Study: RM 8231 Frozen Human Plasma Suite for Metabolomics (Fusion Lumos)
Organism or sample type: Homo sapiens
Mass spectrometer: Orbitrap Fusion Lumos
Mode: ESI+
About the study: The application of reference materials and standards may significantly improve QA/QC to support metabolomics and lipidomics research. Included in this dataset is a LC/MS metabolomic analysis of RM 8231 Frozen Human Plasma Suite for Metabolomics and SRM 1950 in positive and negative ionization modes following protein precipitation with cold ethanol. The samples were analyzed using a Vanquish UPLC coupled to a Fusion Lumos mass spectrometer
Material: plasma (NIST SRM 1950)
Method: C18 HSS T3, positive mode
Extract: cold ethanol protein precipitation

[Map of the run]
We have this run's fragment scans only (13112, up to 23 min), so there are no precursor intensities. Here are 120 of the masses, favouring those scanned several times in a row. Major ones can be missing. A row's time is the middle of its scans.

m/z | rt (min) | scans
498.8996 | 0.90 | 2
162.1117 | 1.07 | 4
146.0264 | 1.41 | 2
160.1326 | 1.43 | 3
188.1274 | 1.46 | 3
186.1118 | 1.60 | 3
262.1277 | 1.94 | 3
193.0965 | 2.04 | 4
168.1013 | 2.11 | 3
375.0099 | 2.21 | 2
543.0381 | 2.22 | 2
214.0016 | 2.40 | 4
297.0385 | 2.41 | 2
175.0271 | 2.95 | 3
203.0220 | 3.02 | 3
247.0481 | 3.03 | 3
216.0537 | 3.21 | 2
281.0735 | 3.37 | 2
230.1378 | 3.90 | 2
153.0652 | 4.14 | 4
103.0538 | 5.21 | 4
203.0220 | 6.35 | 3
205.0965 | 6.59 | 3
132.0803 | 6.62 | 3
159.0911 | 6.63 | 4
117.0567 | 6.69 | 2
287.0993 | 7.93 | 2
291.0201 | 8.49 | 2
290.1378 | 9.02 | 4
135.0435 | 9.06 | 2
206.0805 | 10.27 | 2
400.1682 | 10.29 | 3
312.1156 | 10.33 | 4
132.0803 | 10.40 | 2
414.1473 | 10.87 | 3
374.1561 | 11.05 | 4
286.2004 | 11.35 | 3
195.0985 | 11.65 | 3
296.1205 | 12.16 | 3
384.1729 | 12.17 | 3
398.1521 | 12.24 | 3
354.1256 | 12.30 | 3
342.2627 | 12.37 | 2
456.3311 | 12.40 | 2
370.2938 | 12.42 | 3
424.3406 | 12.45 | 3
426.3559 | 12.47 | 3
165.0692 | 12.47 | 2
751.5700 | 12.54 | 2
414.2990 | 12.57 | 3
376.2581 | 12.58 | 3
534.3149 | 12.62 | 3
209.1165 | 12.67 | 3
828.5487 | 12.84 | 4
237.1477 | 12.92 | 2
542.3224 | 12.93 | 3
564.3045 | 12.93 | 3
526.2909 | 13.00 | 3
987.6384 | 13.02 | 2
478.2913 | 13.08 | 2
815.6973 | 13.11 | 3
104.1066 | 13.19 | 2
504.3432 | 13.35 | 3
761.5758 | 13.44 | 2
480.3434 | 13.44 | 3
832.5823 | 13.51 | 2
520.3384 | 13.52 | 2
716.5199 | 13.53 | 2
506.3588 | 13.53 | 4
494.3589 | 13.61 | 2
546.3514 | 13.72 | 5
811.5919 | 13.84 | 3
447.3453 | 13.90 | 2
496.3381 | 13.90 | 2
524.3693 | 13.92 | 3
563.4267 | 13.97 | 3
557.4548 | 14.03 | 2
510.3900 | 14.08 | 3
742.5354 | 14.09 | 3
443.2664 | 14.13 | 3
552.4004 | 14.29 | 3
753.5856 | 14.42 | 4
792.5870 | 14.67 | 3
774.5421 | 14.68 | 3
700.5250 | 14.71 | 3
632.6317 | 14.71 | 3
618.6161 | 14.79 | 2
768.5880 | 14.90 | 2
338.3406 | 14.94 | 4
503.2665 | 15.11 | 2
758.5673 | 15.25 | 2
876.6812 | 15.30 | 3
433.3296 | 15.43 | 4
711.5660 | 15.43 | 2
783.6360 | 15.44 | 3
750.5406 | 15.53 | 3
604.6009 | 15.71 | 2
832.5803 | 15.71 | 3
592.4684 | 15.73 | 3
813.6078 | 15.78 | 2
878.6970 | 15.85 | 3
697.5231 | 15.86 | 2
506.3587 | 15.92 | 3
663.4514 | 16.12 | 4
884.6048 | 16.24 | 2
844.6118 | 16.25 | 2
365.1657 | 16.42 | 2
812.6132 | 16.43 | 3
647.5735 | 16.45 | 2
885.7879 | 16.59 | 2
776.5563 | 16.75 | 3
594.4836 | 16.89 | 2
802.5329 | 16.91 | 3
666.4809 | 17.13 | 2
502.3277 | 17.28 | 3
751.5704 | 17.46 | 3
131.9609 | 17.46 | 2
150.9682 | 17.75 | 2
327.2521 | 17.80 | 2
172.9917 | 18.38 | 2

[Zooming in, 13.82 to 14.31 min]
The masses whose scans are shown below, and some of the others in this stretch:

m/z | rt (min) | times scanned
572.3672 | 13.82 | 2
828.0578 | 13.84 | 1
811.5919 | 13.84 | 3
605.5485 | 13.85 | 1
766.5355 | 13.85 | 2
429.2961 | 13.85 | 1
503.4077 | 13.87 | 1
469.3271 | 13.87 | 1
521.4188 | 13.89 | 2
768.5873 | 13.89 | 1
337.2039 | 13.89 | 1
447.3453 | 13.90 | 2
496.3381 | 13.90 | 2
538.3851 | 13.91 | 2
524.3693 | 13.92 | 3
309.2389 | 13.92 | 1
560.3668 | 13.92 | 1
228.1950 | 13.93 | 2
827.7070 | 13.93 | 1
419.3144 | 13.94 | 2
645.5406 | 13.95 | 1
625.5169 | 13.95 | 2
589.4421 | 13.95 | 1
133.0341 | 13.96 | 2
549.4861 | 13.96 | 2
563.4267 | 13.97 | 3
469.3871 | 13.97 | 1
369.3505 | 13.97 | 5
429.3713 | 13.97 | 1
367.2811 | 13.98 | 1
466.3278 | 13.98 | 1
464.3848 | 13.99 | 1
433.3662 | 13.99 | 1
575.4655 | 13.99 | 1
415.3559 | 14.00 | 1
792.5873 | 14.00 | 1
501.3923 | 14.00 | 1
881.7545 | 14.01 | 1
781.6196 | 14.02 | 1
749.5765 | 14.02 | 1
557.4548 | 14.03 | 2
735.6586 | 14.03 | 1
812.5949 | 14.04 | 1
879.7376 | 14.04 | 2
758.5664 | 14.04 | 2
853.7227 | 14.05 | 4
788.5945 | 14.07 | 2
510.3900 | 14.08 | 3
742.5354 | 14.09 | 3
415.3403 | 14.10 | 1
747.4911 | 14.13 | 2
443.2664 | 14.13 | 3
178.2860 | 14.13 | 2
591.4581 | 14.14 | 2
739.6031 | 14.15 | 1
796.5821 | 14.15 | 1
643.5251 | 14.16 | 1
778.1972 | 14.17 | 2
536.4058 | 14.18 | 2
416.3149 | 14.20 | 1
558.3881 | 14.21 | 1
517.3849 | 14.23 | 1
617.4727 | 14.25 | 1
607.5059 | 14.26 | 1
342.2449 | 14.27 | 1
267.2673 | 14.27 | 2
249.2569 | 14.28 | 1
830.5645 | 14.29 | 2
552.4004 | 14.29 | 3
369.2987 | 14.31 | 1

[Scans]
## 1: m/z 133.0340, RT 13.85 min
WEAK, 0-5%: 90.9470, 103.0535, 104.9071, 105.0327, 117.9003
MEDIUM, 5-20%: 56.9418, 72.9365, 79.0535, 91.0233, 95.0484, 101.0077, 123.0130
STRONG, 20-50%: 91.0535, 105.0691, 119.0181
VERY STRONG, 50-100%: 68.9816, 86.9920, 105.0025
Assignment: Probably not a sample metabolite as such: magnesium adduct ion, MgC3H9O4+. (p = 0.97)

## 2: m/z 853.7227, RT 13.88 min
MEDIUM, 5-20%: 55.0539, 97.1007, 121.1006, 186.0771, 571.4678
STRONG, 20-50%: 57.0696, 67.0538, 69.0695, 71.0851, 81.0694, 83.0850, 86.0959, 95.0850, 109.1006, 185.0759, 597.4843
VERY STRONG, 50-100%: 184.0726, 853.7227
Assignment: Small ions: 121.1006 C9H13+, 109.1006 C8H13+, 97.1007 C7H13+, 95.0850 C7H11+, 86.0959 C5H12N+, 83.0850 C6H11+, 81.0694 C6H9+, 71.0851 C5H11+, 69.0695 C5H9+, 67.0538 C5H7+, 57.0696 C4H9+, 55.0539 C4H7+.

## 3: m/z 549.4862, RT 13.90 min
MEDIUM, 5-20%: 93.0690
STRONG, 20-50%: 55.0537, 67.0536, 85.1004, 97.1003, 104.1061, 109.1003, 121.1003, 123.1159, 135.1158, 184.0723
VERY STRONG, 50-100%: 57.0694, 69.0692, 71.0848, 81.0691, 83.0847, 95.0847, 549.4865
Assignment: Small ions: 135.1158 C10H15+, 123.1159 C9H15+, 121.1003 C9H13+, 109.1003 C8H13+, 104.1061 C5H14NO+, 97.1003 C7H13+, 95.0847 C7H11+, 93.0690 C7H9+, 85.1004 C6H13+, 83.0847 C6H11+, 81.0691 C6H9+, 71.0848 C5H11+, 69.0692 C5H9+, 67.0536 C5H7+, 57.0694 C4H9+, 55.0537 C4H7+. Possible markers: 104.1061 (choline).

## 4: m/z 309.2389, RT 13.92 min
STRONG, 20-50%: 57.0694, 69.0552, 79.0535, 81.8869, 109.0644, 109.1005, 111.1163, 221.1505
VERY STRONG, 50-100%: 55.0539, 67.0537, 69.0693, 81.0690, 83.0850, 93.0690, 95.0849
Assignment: Small ions: 111.1163 C8H15+, 109.1005 C8H13+, 109.0644 C7H9O+, 95.0849 C7H11+, 93.0690 C7H9+, 83.0850 C6H11+, 81.0690 C6H9+, 79.0535 C6H7+, 69.0693 C5H9+, 67.0537 C5H7+, 57.0694 C4H9+, 55.0539 C4H7+. Formula candidates: C17H34NaO3+ 0.08.

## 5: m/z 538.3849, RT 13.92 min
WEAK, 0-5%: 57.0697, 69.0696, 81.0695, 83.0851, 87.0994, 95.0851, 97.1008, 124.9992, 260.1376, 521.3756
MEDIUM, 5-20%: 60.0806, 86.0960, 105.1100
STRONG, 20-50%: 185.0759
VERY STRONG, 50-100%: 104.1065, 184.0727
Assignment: Lipid: LPC 19:0 (C27H56NO7P, [M+H]+).
Peak assignments:
184.0727: C5H15NO4P+
124.9992: C2H6O4P+
104.1065: C5H14NO+
86.0960: C5H12N+
60.0806: C3H10N+
57.0697: C4H9+

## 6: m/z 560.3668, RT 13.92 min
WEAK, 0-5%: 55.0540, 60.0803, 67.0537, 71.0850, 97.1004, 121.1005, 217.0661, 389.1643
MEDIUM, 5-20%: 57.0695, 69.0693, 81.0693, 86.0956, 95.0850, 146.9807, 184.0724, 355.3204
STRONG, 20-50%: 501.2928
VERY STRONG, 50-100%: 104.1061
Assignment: Appears at about the same time as scan 5, and the two masses fit one molecule, C27H56NO7P, as [M+H]+ there and [M+Na]+ here. Likely the lipid LPC 19:0 (C27H56NO7P, [M+Na]+). (p = 0.87).
Peak assignments:
501.2928: C24H47NaO7P+
146.9807: C2H5NaO4P+
104.1061: C5H14NO+
97.1004: C7H13+
95.0850: C7H11+
86.0956: C5H12N+
81.0693: C6H9+
71.0850: C5H11+
69.0693: C5H9+
67.0537: C5H7+
60.0803: C3H10N+
57.0695: C4H9+

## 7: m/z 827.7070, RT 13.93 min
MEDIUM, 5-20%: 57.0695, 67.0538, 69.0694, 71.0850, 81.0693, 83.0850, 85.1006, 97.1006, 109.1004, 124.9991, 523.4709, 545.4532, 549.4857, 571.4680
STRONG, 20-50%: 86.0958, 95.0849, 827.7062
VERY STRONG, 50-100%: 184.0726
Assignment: Small ions: 109.1004 C8H13+, 97.1006 C7H13+, 95.0849 C7H11+, 86.0958 C5H12N+, 85.1006 C6H13+, 83.0850 C6H11+, 81.0693 C6H9+, 71.0850 C5H11+, 69.0694 C5H9+, 67.0538 C5H7+, 57.0695 C4H9+.

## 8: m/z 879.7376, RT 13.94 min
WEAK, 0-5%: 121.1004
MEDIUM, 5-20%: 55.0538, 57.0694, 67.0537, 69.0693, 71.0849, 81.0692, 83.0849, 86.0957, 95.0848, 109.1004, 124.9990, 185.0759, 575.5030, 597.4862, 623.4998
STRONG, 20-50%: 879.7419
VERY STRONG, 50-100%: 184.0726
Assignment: Small ions: 109.1004 C8H13+, 95.0848 C7H11+, 86.0957 C5H12N+, 83.0849 C6H11+, 81.0692 C6H9+, 71.0849 C5H11+, 69.0693 C5H9+, 67.0537 C5H7+, 57.0694 C4H9+, 55.0538 C4H7+.

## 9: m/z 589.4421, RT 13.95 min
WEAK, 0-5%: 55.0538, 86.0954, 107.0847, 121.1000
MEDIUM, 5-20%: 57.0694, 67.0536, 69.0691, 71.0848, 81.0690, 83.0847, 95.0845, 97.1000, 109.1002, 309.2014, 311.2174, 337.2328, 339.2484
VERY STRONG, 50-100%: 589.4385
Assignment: Small ions: 121.1000 C9H13+, 109.1002 C8H13+, 107.0847 C8H11+, 97.1000 C7H13+, 95.0845 C7H11+, 86.0954 C5H12N+, 83.0847 C6H11+, 81.0690 C6H9+, 71.0848 C5H11+, 69.0691 C5H9+, 67.0536 C5H7+, 57.0694 C4H9+, 55.0538 C4H7+.

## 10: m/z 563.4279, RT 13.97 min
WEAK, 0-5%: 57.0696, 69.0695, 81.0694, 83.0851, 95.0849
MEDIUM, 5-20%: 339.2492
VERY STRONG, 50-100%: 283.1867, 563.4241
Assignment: Best ion formula, uncertain: C32H60NaO6+. This ion alone may not settle the call. (p = 0.53).
Peak assignments:
563.4241: C32H60NaO6+ (precursor)
339.2492: C18H36NaO4+
283.1867: C14H28NaO4+
81.0694: C6H9+
57.0696: C4H9+

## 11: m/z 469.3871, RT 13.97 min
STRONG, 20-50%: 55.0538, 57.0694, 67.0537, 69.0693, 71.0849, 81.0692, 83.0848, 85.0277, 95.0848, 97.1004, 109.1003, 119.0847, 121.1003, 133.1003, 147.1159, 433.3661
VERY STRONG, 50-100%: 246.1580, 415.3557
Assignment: Small ions: 147.1159 C11H15+, 133.1003 C10H13+, 121.1003 C9H13+, 119.0847 C9H11+, 109.1003 C8H13+, 97.1004 C7H13+, 95.0848 C7H11+, 85.0277 C4H5O2+, 83.0848 C6H11+, 81.0692 C6H9+, 71.0849 C5H11+, 69.0693 C5H9+, 67.0537 C5H7+, 57.0694 C4H9+, 55.0538 C4H7+.

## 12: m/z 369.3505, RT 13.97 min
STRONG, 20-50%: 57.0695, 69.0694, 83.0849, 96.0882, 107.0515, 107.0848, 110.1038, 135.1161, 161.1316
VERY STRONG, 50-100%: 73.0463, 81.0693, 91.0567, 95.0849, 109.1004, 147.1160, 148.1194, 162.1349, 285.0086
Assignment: Best ion formula, uncertain: C27H45+. Some main peaks are unassigned, so the spectrum may be mixed.

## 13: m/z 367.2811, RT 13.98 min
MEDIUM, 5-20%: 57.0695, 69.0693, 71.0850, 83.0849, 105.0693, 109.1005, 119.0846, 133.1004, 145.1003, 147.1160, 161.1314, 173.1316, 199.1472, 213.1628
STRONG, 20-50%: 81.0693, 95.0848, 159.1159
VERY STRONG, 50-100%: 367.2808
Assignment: Small ions: 161.1314 C12H17+, 159.1159 C12H15+, 147.1160 C11H15+, 145.1003 C11H13+, 133.1004 C10H13+, 119.0846 C9H11+, 109.1005 C8H13+, 105.0693 C8H9+, 95.0848 C7H11+, 83.0849 C6H11+, 81.0693 C6H9+, 71.0850 C5H11+, 69.0693 C5H9+, 57.0695 C4H9+.

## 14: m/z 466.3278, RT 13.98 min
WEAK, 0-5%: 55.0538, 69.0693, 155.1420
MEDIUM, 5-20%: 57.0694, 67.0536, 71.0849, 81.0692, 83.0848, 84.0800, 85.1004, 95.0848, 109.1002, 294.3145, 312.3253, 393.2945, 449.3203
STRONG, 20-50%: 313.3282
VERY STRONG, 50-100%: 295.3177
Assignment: Best ion formula, uncertain: C23H49NO6P+.

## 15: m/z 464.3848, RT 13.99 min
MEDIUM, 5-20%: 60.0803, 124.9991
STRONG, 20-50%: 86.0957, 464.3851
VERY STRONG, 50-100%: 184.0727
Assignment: Best ion formula, uncertain: C25H55NO4P+. A better scan would help confirm this. (p = 0.89).
Peak assignments:
464.3851: C25H55NO4P+ (precursor)
184.0727: C5H15NO4P+
124.9991: C2H6O4P+
86.0957: C5H12N+
60.0803: C3H10N+

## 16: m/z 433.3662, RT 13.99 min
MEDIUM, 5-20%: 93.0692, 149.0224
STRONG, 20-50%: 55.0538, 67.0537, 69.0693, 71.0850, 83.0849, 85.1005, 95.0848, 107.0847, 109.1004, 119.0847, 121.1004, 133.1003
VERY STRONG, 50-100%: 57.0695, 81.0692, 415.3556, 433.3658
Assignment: Ion formula C28H49O3+; adduct and structure open. (p = 0.99).
Peak assignments:
433.3658: C28H49O3+ (precursor)
133.1003: C10H13+
121.1004: C9H13+
119.0847: C9H11+
109.1004: C8H13+
107.0847: C8H11+
95.0848: C7H11+
93.0692: C7H9+
85.1005: C6H13+
83.0849: C6H11+
81.0692: C6H9+
71.0850: C5H11+
69.0693: C5H9+
67.0537: C5H7+
57.0695: C4H9+
55.0538: C4H7+

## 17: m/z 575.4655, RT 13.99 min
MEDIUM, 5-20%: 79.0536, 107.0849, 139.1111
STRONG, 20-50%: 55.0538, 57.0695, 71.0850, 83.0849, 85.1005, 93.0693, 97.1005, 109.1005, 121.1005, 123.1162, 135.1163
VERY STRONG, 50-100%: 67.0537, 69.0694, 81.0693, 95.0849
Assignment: Best ion formula, uncertain: C36H63O5+. (p = 0.86). Likely class: Glycerolipids.
Peak assignments:
139.1111: C9H15O+
135.1163: C10H15+
123.1162: C9H15+
121.1005: C9H13+
109.1005: C8H13+
107.0849: C8H11+
97.1005: C7H13+
95.0849: C7H11+
93.0693: C7H9+
85.1005: C6H13+
83.0849: C6H11+
81.0693: C6H9+
79.0536: C6H7+
71.0850: C5H11+
69.0694: C5H9+
67.0537: C5H7+
57.0695: C4H9+
55.0538: C4H7+

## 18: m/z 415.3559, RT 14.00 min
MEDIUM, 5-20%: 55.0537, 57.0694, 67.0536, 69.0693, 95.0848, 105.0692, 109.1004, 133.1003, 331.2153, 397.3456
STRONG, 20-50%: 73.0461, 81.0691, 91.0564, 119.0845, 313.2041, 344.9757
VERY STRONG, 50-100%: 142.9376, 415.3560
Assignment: Best ion formula, uncertain: C28H47O2+. (p = 0.74).
Peak assignments:
415.3560: C28H47O2+ (precursor)
133.1003: C10H13+
119.0845: C9H11+
109.1004: C8H13+
105.0692: C8H9+
95.0848: C7H11+
81.0691: C6H9+
69.0693: C5H9+
67.0536: C5H7+
57.0694: C4H9+
55.0537: C4H7+

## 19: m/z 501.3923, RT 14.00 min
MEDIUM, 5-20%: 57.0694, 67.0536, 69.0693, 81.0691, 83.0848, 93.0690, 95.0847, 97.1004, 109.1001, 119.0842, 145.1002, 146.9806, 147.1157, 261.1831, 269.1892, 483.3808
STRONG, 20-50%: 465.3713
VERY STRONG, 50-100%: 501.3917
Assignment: Precursor loses H2O to 483.3808. Small ions: 147.1157 C11H15+, 145.1002 C11H13+, 119.0842 C9H11+, 109.1001 C8H13+, 97.1004 C7H13+, 95.0847 C7H11+, 93.0690 C7H9+, 83.0848 C6H11+, 81.0691 C6H9+, 69.0693 C5H9+, 67.0536 C5H7+, 57.0694 C4H9+.

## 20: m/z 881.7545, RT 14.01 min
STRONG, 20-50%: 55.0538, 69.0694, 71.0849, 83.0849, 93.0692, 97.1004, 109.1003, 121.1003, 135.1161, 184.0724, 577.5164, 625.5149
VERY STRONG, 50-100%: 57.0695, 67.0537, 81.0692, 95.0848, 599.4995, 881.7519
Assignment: Small ions: 135.1161 C10H15+, 121.1003 C9H13+, 109.1003 C8H13+, 97.1004 C7H13+, 95.0848 C7H11+, 93.0692 C7H9+, 83.0849 C6H11+, 81.0692 C6H9+, 71.0849 C5H11+, 69.0694 C5H9+, 67.0537 C5H7+, 57.0695 C4H9+, 55.0538 C4H7+.

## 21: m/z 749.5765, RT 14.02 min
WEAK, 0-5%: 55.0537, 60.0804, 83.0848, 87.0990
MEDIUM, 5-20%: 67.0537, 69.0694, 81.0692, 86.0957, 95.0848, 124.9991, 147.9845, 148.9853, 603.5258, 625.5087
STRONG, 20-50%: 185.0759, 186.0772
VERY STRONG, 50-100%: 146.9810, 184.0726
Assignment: Small ions: 95.0848 C7H11+, 86.0957 C5H12N+, 81.0692 C6H9+, 69.0694 C5H9+, 67.0537 C5H7+.

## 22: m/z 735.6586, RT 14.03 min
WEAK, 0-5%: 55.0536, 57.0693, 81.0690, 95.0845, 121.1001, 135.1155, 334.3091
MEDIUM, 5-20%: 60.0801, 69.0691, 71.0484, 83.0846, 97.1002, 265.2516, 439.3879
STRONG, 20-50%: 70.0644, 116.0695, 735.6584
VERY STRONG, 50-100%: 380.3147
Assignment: Formula candidates: C45H87N2O5+ 0.69. If C45H87N2O5+: peaks explained: 334.3091 C22H40NO+, 265.2516 C18H33O+, 116.0695 C5H10NO2+, 97.1002 C7H13+, 95.0845 C7H11+, 83.0846 C6H11+, 81.0690 C6H9+, 71.0484 C4H7O+, 70.0644 C4H8N+, 69.0691 C5H9+, 60.0801 C3H10N+, 57.0693 C4H9+.

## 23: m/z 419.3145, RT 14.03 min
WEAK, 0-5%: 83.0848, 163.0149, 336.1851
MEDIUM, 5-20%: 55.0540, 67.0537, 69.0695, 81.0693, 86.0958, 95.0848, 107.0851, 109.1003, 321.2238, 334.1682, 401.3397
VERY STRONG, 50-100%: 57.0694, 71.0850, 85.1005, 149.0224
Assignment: Formula candidates: C26H43O4+ 0.82. If C26H43O4+: fragments: 149.0224 C8H5O3+, 109.1003 C8H13+, 107.0851 C8H11+, 95.0848 C7H11+, 85.1005 C6H13+, 83.0848 C6H11+, 81.0693 C6H9+, 71.0850 C5H11+, 69.0695 C5H9+, 67.0537 C5H7+, 57.0694 C4H9+, 55.0540 C4H7+. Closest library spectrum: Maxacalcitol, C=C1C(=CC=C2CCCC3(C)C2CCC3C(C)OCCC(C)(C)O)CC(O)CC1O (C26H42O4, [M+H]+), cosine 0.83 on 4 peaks; too weak to name it.

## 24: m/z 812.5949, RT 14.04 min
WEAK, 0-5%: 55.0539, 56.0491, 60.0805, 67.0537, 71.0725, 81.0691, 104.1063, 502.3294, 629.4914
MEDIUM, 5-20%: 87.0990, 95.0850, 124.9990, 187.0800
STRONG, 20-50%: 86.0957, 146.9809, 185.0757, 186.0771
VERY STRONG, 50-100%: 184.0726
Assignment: Small ions: 95.0850 C7H11+, 86.0957 C5H12N+.

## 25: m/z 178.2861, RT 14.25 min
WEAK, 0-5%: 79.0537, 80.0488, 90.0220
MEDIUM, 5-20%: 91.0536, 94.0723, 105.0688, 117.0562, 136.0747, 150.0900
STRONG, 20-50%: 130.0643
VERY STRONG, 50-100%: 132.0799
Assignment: Not annotated.

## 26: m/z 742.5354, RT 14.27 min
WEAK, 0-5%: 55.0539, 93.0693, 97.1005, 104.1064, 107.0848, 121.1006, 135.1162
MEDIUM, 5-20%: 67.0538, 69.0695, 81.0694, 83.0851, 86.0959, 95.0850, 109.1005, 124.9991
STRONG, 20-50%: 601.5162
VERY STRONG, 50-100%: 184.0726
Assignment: Ion formula C41H77NO8P+; adduct and structure open. (p = 0.96). Likely class: Glycerophospholipids. A better scan would help confirm this.
Peak assignments:
601.5162: C39H69O4+
184.0726: C5H15NO4P+
124.9991: C2H6O4P+
109.1005: C8H13+
104.1064: C5H14NO+
95.0850: C7H11+
86.0959: C5H12N+
83.0851: C6H11+
81.0694: C6H9+
69.0695: C5H9+
67.0538: C5H7+

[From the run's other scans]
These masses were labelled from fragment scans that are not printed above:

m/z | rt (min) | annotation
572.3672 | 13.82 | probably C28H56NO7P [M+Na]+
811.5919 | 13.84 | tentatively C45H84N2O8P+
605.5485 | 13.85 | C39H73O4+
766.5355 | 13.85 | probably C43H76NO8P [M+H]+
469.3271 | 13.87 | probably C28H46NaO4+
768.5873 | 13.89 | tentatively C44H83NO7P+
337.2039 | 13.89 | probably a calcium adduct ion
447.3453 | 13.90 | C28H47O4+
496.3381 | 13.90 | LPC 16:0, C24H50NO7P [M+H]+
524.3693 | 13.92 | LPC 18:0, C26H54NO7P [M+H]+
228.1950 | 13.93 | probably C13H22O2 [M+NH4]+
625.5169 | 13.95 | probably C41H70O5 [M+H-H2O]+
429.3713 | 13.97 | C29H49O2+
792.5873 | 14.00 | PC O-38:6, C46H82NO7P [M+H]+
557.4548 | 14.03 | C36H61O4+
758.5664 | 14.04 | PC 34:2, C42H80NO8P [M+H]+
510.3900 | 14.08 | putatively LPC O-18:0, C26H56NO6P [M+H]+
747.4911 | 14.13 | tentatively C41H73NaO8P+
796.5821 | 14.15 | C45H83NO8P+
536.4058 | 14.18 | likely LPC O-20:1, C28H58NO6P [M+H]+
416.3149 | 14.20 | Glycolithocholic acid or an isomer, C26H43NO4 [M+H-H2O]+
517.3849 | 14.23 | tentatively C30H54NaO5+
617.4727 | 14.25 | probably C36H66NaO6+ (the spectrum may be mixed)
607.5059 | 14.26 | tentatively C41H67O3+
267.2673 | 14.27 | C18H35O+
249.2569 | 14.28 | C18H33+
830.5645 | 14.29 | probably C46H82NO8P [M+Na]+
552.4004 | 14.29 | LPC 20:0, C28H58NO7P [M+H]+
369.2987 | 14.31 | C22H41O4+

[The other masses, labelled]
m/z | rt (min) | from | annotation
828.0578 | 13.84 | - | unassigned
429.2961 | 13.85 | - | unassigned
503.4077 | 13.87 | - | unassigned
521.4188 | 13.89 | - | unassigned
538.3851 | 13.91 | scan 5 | LPC 19:0, C27H56NO7P [M+H]+
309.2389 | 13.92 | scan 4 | unassigned
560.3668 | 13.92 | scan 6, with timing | probably [M+Na]+ of the molecule that gives 538.3851 (LPC 19:0)
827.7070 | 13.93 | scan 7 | unassigned
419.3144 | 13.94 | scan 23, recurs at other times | unassigned (perhaps background, or a peak's tail)
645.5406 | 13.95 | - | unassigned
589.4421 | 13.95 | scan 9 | unassigned
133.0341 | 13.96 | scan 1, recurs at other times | probably a magnesium adduct ion (perhaps background, or a peak's tail)
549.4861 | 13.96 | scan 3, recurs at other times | unassigned (perhaps background, or a peak's tail)
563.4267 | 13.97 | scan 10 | tentatively C32H60NaO6+
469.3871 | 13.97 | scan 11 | unassigned
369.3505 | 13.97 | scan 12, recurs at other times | tentatively C27H45+ (the spectrum may be mixed) (perhaps background, or a peak's tail)
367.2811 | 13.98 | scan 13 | unassigned
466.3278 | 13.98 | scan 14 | tentatively C23H49NO6P+
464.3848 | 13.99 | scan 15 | tentatively C25H55NO4P+
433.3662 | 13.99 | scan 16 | C28H49O3+
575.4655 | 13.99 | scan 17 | tentatively C36H63O5+
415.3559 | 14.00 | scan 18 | tentatively C28H47O2+
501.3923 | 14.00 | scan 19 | unassigned
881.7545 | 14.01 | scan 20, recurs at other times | unassigned (perhaps background, or a peak's tail)
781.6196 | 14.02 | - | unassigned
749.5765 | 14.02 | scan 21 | unassigned
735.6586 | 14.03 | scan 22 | unassigned
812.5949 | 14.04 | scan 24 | unassigned
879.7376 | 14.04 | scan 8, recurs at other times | unassigned (perhaps background, or a peak's tail)
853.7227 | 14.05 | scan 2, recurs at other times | unassigned (perhaps background, or a peak's tail)
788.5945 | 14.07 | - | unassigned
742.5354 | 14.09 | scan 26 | probably C41H77NO8P+
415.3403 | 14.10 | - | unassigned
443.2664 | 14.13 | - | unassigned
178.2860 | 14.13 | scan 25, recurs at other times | unassigned (perhaps background, or a peak's tail)
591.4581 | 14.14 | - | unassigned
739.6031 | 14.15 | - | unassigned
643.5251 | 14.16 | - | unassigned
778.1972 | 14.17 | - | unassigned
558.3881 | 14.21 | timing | probably [M+Na]+ of the molecule that gives 536.4058 (likely LPC O-20:1)
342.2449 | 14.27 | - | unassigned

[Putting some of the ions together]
- At 13.91 min, 2 masses probably come from one molecule, LPC 19:0 (C27H56NO7P): 538.3851 [M+H]+ and 560.3668 [M+Na]+.
- At 14.18 min, 2 masses probably come from one molecule, likely LPC O-20:1 (C28H58NO6P): 536.4058 [M+H]+ and 558.3881 [M+Na]+.